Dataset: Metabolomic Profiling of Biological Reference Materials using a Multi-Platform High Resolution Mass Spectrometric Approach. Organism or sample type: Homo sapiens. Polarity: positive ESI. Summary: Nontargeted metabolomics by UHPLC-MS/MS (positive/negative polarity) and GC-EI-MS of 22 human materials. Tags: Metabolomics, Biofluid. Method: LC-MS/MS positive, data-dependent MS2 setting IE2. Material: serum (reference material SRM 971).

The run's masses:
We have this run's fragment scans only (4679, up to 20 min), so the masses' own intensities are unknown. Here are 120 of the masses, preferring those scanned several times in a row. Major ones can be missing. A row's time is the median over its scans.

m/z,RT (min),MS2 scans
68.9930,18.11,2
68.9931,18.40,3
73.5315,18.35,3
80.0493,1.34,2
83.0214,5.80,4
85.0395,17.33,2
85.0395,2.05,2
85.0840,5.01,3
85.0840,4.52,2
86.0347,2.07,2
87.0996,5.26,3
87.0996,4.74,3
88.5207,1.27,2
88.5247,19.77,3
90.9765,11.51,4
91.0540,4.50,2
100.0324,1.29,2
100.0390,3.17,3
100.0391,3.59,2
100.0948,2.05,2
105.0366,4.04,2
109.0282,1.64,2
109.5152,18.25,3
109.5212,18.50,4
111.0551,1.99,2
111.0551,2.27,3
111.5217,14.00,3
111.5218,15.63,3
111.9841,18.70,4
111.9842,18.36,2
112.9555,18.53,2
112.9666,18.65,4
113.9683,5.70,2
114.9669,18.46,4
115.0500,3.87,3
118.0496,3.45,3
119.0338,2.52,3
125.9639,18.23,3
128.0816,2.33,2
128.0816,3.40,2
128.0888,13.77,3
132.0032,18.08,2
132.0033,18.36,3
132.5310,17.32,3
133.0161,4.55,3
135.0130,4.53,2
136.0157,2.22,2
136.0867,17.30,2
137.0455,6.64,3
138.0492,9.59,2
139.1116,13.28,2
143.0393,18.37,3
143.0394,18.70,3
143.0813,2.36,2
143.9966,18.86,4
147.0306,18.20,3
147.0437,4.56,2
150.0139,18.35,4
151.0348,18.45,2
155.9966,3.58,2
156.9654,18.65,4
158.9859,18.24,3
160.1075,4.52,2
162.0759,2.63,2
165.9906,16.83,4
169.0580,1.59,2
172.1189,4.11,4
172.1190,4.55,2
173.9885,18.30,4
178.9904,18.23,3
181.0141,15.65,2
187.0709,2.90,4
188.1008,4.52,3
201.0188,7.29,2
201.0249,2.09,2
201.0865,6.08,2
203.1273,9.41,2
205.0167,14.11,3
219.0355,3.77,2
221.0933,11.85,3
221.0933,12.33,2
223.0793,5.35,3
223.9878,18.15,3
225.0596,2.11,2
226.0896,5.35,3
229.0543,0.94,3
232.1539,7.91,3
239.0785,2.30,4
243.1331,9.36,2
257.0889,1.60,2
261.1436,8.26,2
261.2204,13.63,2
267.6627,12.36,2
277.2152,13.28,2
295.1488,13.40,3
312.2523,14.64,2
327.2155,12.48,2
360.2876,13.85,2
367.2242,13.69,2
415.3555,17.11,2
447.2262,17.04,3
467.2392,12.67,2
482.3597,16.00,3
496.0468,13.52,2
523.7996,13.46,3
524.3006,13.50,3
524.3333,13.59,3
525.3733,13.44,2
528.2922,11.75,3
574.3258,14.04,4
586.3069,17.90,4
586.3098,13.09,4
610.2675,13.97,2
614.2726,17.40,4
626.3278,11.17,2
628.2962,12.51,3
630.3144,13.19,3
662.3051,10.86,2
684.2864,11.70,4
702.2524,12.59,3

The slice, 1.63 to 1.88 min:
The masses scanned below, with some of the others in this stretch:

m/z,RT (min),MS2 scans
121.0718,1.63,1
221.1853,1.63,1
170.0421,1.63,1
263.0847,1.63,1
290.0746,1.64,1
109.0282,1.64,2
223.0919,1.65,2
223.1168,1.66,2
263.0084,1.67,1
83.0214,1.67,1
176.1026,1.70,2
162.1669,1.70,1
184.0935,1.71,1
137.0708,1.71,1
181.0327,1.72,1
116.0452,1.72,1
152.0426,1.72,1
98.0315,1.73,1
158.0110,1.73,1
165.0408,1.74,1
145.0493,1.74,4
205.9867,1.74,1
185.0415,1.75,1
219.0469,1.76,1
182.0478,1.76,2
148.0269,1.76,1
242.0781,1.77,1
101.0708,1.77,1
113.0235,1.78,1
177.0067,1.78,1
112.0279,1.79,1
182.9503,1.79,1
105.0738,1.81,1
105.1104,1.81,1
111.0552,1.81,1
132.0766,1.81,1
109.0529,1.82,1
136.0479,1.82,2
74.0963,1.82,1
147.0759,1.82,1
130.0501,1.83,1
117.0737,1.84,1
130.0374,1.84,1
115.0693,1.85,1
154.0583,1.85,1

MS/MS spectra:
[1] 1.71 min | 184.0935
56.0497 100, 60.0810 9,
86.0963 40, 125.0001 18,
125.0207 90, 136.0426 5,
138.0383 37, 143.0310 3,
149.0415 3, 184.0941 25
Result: Ion formula probably C7H15NNaO3+. The call may need more than this one scan. Confidence 0.63.
Candidates for C7H16NO3 [M+Na]+, with the chance of each:
Carnitine, C[N+](C)(C)CC(O)CC(=O)O (0.25)
not listed (0.75)
Peaks:
m/z 56.0497 C3H6N+
m/z 60.0810 C3H10N+
m/z 86.0963 C5H12N+ (C2H3NaO3 lost)
m/z 125.0207 C4H6NaO3+ (C3H9N lost)
m/z 184.0941 C7H15NNaO3+ precursor

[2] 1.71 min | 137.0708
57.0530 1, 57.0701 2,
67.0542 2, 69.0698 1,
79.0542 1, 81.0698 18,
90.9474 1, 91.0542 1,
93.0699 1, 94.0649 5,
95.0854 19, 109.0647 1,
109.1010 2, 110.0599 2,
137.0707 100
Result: Ion formula C7H9N2O+; adduct and structure open. Confidence 0.99.
Peaks:
m/z 67.0542 C5H7+ (C2H2N2O lost)
m/z 69.0698 C5H9+ (C2N2O lost)
m/z 81.0698 C6H9+ (CN2O lost)
m/z 94.0649 C6H8N+ (HNCO lost)
m/z 110.0599 C6H8NO+ (HCN lost)
m/z 137.0707 C7H9N2O+ precursor

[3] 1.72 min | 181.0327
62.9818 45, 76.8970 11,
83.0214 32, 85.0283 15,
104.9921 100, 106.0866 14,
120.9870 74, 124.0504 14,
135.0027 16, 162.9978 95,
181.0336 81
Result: Ion formula probably C4H6N4NaO3+. Another ion of the same compound would help confirm this.

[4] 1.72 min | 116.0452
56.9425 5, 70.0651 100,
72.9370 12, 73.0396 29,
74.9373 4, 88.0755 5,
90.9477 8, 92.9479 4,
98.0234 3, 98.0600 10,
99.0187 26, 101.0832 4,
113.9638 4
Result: C3H6N3O2+; most likely C3H5N3O2 as [M+H]+. No structure assigned. Some main peaks are unassigned, so the spectrum may be mixed.

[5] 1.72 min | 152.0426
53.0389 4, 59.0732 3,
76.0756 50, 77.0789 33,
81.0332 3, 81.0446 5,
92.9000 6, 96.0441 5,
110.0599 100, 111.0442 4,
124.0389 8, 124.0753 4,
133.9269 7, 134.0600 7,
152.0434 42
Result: No formula scored well. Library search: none.

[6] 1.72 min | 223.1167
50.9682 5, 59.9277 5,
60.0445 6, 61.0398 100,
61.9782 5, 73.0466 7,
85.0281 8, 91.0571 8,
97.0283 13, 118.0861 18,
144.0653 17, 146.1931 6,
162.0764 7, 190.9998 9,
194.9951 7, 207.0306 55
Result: Reads as siloxane background ion. A better scan would help confirm this. Confidence 0.93.

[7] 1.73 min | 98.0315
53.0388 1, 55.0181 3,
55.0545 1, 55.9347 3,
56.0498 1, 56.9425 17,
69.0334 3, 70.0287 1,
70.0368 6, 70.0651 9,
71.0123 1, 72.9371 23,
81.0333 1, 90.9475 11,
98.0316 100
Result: Losses from the precursor: CO to 70.0368. No formula scored well. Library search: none.

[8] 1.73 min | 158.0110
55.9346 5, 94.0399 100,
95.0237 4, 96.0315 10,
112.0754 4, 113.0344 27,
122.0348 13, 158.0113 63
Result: C5H5ClN3O+; most likely C5H4ClN3O as [M+H]+. No structure assigned. Confidence 0.86.
Peaks:
m/z 94.0399 C4H4N3+ (CHClO lost)
m/z 96.0315 C4H4N2O+•
m/z 122.0348 C5H4N3O+ (HCl lost)
m/z 158.0113 C5H5ClN3O+ precursor

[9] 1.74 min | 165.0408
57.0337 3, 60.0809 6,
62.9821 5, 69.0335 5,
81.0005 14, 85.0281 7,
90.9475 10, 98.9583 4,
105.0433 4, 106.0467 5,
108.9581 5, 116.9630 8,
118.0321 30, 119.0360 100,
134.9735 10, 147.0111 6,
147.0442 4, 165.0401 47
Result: Ion formula C5H10NO3S+; adduct and structure open. What was isolated is the M+1 isotope of that ion.

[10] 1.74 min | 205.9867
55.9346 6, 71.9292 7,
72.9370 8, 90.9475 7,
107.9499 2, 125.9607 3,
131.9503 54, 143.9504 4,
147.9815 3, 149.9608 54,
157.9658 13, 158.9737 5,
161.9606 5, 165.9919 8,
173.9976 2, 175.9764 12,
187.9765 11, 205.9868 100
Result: Reads as inorganic or metal-containing ion. Confidence 0.80.

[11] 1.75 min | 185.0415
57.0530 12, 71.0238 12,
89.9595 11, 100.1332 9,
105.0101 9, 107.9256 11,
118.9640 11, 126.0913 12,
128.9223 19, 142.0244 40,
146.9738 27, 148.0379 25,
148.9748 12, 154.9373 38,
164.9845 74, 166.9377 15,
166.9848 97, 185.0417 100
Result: Ion formula probably C6H10NaO5+. A better scan would help confirm this.

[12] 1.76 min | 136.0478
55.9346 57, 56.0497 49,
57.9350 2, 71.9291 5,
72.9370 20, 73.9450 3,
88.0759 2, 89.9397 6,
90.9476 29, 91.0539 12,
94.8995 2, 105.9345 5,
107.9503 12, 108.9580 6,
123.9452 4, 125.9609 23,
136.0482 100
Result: Reads as inorganic or metal-containing ion. A better scan would help confirm this. Confidence 0.78.

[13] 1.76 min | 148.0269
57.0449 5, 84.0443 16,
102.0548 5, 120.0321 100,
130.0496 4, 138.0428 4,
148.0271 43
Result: Ion formula probably C5H7KN3+. Another ion of the same compound would help confirm this.

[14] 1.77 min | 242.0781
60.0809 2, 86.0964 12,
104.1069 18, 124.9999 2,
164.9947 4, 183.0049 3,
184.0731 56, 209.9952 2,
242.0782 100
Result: Ion formula probably C7H17NO6P+. Confidence 0.75.
Candidates for C7H17NO6P [M+H]+, with the chance of each:
C[N+](C)(C)CCOP(=O)(O)OCC(=O)O (0.38)
not listed (0.62)
Peaks:
m/z 60.0809 C3H10N+
m/z 86.0964 C5H12N+
m/z 104.1069 C5H14NO+
m/z 164.9947 C4H6O5P+
m/z 183.0049 C4H8O6P+ (C3H9N lost)
m/z 184.0731 C5H15NO4P+ (C2H2O2 lost)
m/z 242.0782 C7H17NO6P+ precursor

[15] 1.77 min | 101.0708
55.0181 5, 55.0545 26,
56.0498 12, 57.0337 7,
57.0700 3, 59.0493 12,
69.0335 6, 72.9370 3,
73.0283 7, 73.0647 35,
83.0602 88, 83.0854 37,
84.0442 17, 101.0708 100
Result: Ion formula C4H9N2O+; adduct and structure open. Confidence 1.00.
Peaks:
m/z 55.0181 C3H3O+ (CH6N2 lost)
m/z 56.0498 C3H6N+ (CH3NO lost)
m/z 57.0337 C3H5O+ (CH4N2 lost)
m/z 59.0493 C3H7O+ (CH2N2 lost)
m/z 83.0602 C4H7N2+ (H2O lost)
m/z 84.0442 C4H6NO+ (NH3 lost)
m/z 101.0708 C4H9N2O+ precursor

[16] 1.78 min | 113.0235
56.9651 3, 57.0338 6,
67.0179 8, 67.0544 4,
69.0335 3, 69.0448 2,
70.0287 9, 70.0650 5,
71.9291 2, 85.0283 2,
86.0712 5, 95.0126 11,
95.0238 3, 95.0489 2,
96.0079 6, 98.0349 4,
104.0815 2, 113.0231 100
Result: Losses from the precursor: H2O to 95.0126, CO to 85.0283, CO2 to 69.0335, CH2O2 to 67.0179. Fragments with one fitting formula: 95.0126 C5H3O2+, 85.0283 C4H5O2+, 69.0335 C4H5O+, 67.0179 C4H3O+, 57.0338 C3H5O+. No formula scored well. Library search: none.

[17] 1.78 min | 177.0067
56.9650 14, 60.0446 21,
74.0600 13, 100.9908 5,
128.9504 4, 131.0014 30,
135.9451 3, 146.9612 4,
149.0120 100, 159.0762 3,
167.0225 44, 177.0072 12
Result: Reads as metal adduct ion. Confidence 0.58.

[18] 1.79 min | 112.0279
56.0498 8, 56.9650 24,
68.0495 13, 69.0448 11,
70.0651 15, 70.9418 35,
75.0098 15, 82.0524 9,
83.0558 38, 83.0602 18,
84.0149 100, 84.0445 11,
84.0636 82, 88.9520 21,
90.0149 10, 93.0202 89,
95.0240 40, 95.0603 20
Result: Fragments with one fitting formula: 95.0240 C4H3N2O+. No formula scored well. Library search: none.

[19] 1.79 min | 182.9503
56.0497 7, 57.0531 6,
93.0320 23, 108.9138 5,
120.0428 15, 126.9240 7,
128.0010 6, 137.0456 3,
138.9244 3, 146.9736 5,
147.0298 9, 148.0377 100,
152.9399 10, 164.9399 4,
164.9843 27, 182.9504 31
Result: Likely iron adduct ion: FeC3H8O3Cl+. Confidence 0.88.

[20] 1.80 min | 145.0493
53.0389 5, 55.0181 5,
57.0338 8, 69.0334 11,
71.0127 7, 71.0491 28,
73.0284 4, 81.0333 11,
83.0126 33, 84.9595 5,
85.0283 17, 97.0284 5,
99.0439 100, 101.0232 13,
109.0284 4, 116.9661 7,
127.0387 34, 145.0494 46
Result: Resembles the [M+H-H2O]+ spectrum of Monomethyl glutaric acid (COC(=O)CCCC(=O)O, m/z 129.0546); the precursor differs by +O. That gives C6H9O4+. The link is tentative.
Peaks:
m/z 53.0389 C4H5+ (C2H4O4 lost)
m/z 55.0181 C3H3O+ (C3H6O3 lost)
m/z 57.0338 C3H5O+ (C3H4O3 lost)
m/z 69.0334 C4H5O+ (C2H4O3 lost)
m/z 71.0127 C3H3O2+ (C3H6O2 lost)
m/z 71.0491 C4H7O+ (C2H2O3 lost)
m/z 73.0284 C3H5O2+ (C3H4O2 lost)
m/z 81.0333 C5H5O+ (CH2O2 + H2O lost)
m/z 85.0283 C4H5O2+ (C2H4O2 lost)
m/z 97.0284 C5H5O2+ (CH4O2 lost)
m/z 99.0439 C5H7O2+ (CH2O2 lost)
m/z 101.0232 C4H5O3+ (C2H4O lost)
m/z 127.0387 C6H7O3+ (H2O lost)
m/z 145.0494 C6H9O4+ precursor

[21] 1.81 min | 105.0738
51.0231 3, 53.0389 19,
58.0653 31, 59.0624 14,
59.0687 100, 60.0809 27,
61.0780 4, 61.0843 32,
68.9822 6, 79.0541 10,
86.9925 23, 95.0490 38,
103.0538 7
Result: Ion formula C4H10NO2+; adduct and structure open. What was isolated is the M+1 isotope of that ion.

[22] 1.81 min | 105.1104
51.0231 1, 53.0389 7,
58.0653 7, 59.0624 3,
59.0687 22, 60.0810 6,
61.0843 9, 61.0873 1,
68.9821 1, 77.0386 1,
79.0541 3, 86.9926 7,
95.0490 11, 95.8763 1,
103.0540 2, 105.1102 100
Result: Ion formula probably C5H14NO+. What was isolated is the M+1 isotope of that ion.

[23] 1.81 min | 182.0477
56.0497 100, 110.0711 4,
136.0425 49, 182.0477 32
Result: [M+H]+ of C5H11NO4S; probably methionine sulfone, CS(=O)(=O)CCC(N)C(=O)O or a near isomer. Confidence 0.72.
Candidates for C5H11NO4S [M+H]+, with the chance of each:
methionine sulfone, CS(=O)(=O)CCC(N)C(=O)O (0.47)
not listed (0.53)
Peaks:
m/z 56.0497 C3H6N+
m/z 136.0425 C4H10NO2S+ (CH2O2 lost)
m/z 182.0477 C5H12NO4S+ precursor

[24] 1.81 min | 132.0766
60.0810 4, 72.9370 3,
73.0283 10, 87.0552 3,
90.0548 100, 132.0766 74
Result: Tentatively Creatine, CN(CC(=O)O)C(=N)N (C4H9N3O2, [M+H]+). Confidence 0.64. Likely class: Carboxylic acids and derivatives.
Candidates for C4H9N3O2 [M+H]+, with the chance of each:
Creatine, CN(CC(=O)O)C(=N)N (0.64)
2-carbamimidamidopropanoic acid, CC(NC(=N)N)C(=O)O (0.05)
not listed (0.31)
Peaks:
m/z 73.0283 C3H5O2+ (CH5N3 lost)
m/z 90.0548 C3H8NO2+ (CH2N2 lost)
m/z 132.0766 C4H10N3O2+ precursor

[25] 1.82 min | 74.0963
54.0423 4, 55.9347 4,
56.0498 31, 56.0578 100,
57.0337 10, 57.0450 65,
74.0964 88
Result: Ion formula probably C4H12N+. Some main peaks are unassigned, so the spectrum may be mixed.

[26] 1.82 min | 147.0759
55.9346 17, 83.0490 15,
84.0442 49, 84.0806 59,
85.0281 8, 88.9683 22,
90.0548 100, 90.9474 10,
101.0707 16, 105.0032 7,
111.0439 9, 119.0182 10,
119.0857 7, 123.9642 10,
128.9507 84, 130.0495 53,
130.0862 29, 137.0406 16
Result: C5H11N2O3+; most likely C5H10N2O3 as [M+H]+. No structure assigned.

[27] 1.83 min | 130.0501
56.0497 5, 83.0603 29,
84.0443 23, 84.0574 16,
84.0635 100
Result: Ion formula probably C5H8NO3+. Some main peaks are unassigned, so the spectrum may be mixed.

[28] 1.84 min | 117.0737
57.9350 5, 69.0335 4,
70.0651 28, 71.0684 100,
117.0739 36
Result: Ion formula C5H10NO2+; adduct and structure open. What was isolated is the M+1 isotope of that ion.

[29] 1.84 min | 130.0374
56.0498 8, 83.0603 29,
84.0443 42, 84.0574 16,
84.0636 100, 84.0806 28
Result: Fragments with one fitting formula: 84.0443 C4H6NO+, 56.0498 C3H6N+. No formula scored well. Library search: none.

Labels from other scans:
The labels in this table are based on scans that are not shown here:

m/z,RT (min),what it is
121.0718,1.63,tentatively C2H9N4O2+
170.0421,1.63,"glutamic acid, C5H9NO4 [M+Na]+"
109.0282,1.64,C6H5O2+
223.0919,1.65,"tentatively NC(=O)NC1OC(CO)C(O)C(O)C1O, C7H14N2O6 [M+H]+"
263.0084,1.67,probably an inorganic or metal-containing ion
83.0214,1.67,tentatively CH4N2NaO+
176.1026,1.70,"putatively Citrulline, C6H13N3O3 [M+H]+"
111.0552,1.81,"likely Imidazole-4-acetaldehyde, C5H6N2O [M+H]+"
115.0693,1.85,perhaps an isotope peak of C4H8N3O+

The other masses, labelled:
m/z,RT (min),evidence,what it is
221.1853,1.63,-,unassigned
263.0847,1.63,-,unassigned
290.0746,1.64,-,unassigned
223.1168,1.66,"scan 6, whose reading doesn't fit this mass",unassigned
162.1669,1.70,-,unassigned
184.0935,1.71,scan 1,tentatively C7H15NNaO3+
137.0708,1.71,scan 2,C7H9N2O+
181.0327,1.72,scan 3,tentatively C4H6N4NaO3+
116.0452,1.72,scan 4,probably C3H5N3O2 [M+H]+ (the spectrum may be mixed)
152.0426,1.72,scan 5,unassigned
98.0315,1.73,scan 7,unassigned
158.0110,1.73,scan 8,probably C5H4ClN3O [M+H]+
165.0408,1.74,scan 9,perhaps an isotope peak of C5H10NO3S+
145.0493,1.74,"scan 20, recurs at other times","C6H9O4+ (perhaps background, or a peak's tail)"
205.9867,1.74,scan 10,probably an inorganic or metal-containing ion
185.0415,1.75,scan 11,tentatively C6H10NaO5+
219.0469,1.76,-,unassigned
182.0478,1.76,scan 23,"likely methionine sulfone or an isomer, C5H11NO4S [M+H]+"
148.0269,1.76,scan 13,tentatively C5H7KN3+
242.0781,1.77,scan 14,tentatively C7H17NO6P+
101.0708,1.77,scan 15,C4H9N2O+
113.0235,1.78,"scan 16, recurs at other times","unassigned (perhaps background, or a peak's tail)"
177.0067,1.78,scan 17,probably a metal adduct ion
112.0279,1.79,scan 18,unassigned
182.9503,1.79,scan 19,probably an iron adduct ion
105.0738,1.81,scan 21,perhaps an isotope peak of C4H10NO2+
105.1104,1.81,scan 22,perhaps an isotope peak of C5H14NO+
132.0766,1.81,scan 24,"tentatively Creatine, C4H9N3O2 [M+H]+"
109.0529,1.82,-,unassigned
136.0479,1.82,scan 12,probably an inorganic or metal-containing ion
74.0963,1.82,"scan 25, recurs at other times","tentatively C4H12N+ (the spectrum may be mixed) (perhaps background, or a peak's tail)"
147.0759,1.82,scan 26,probably C5H10N2O3 [M+H]+
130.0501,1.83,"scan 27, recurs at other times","tentatively C5H8NO3+ (the spectrum may be mixed) (perhaps background, or a peak's tail)"
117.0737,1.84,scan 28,perhaps an isotope peak of C5H10NO2+
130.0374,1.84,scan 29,unassigned
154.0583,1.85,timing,probably [M+Na]+ of the molecule that gives 132.0766 (tentatively Creatine)

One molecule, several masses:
- At 1.81 min, 2 masses probably come from one molecule, tentatively Creatine (C4H9N3O2): 132.0766 [M+H]+ and 154.0583 [M+Na]+.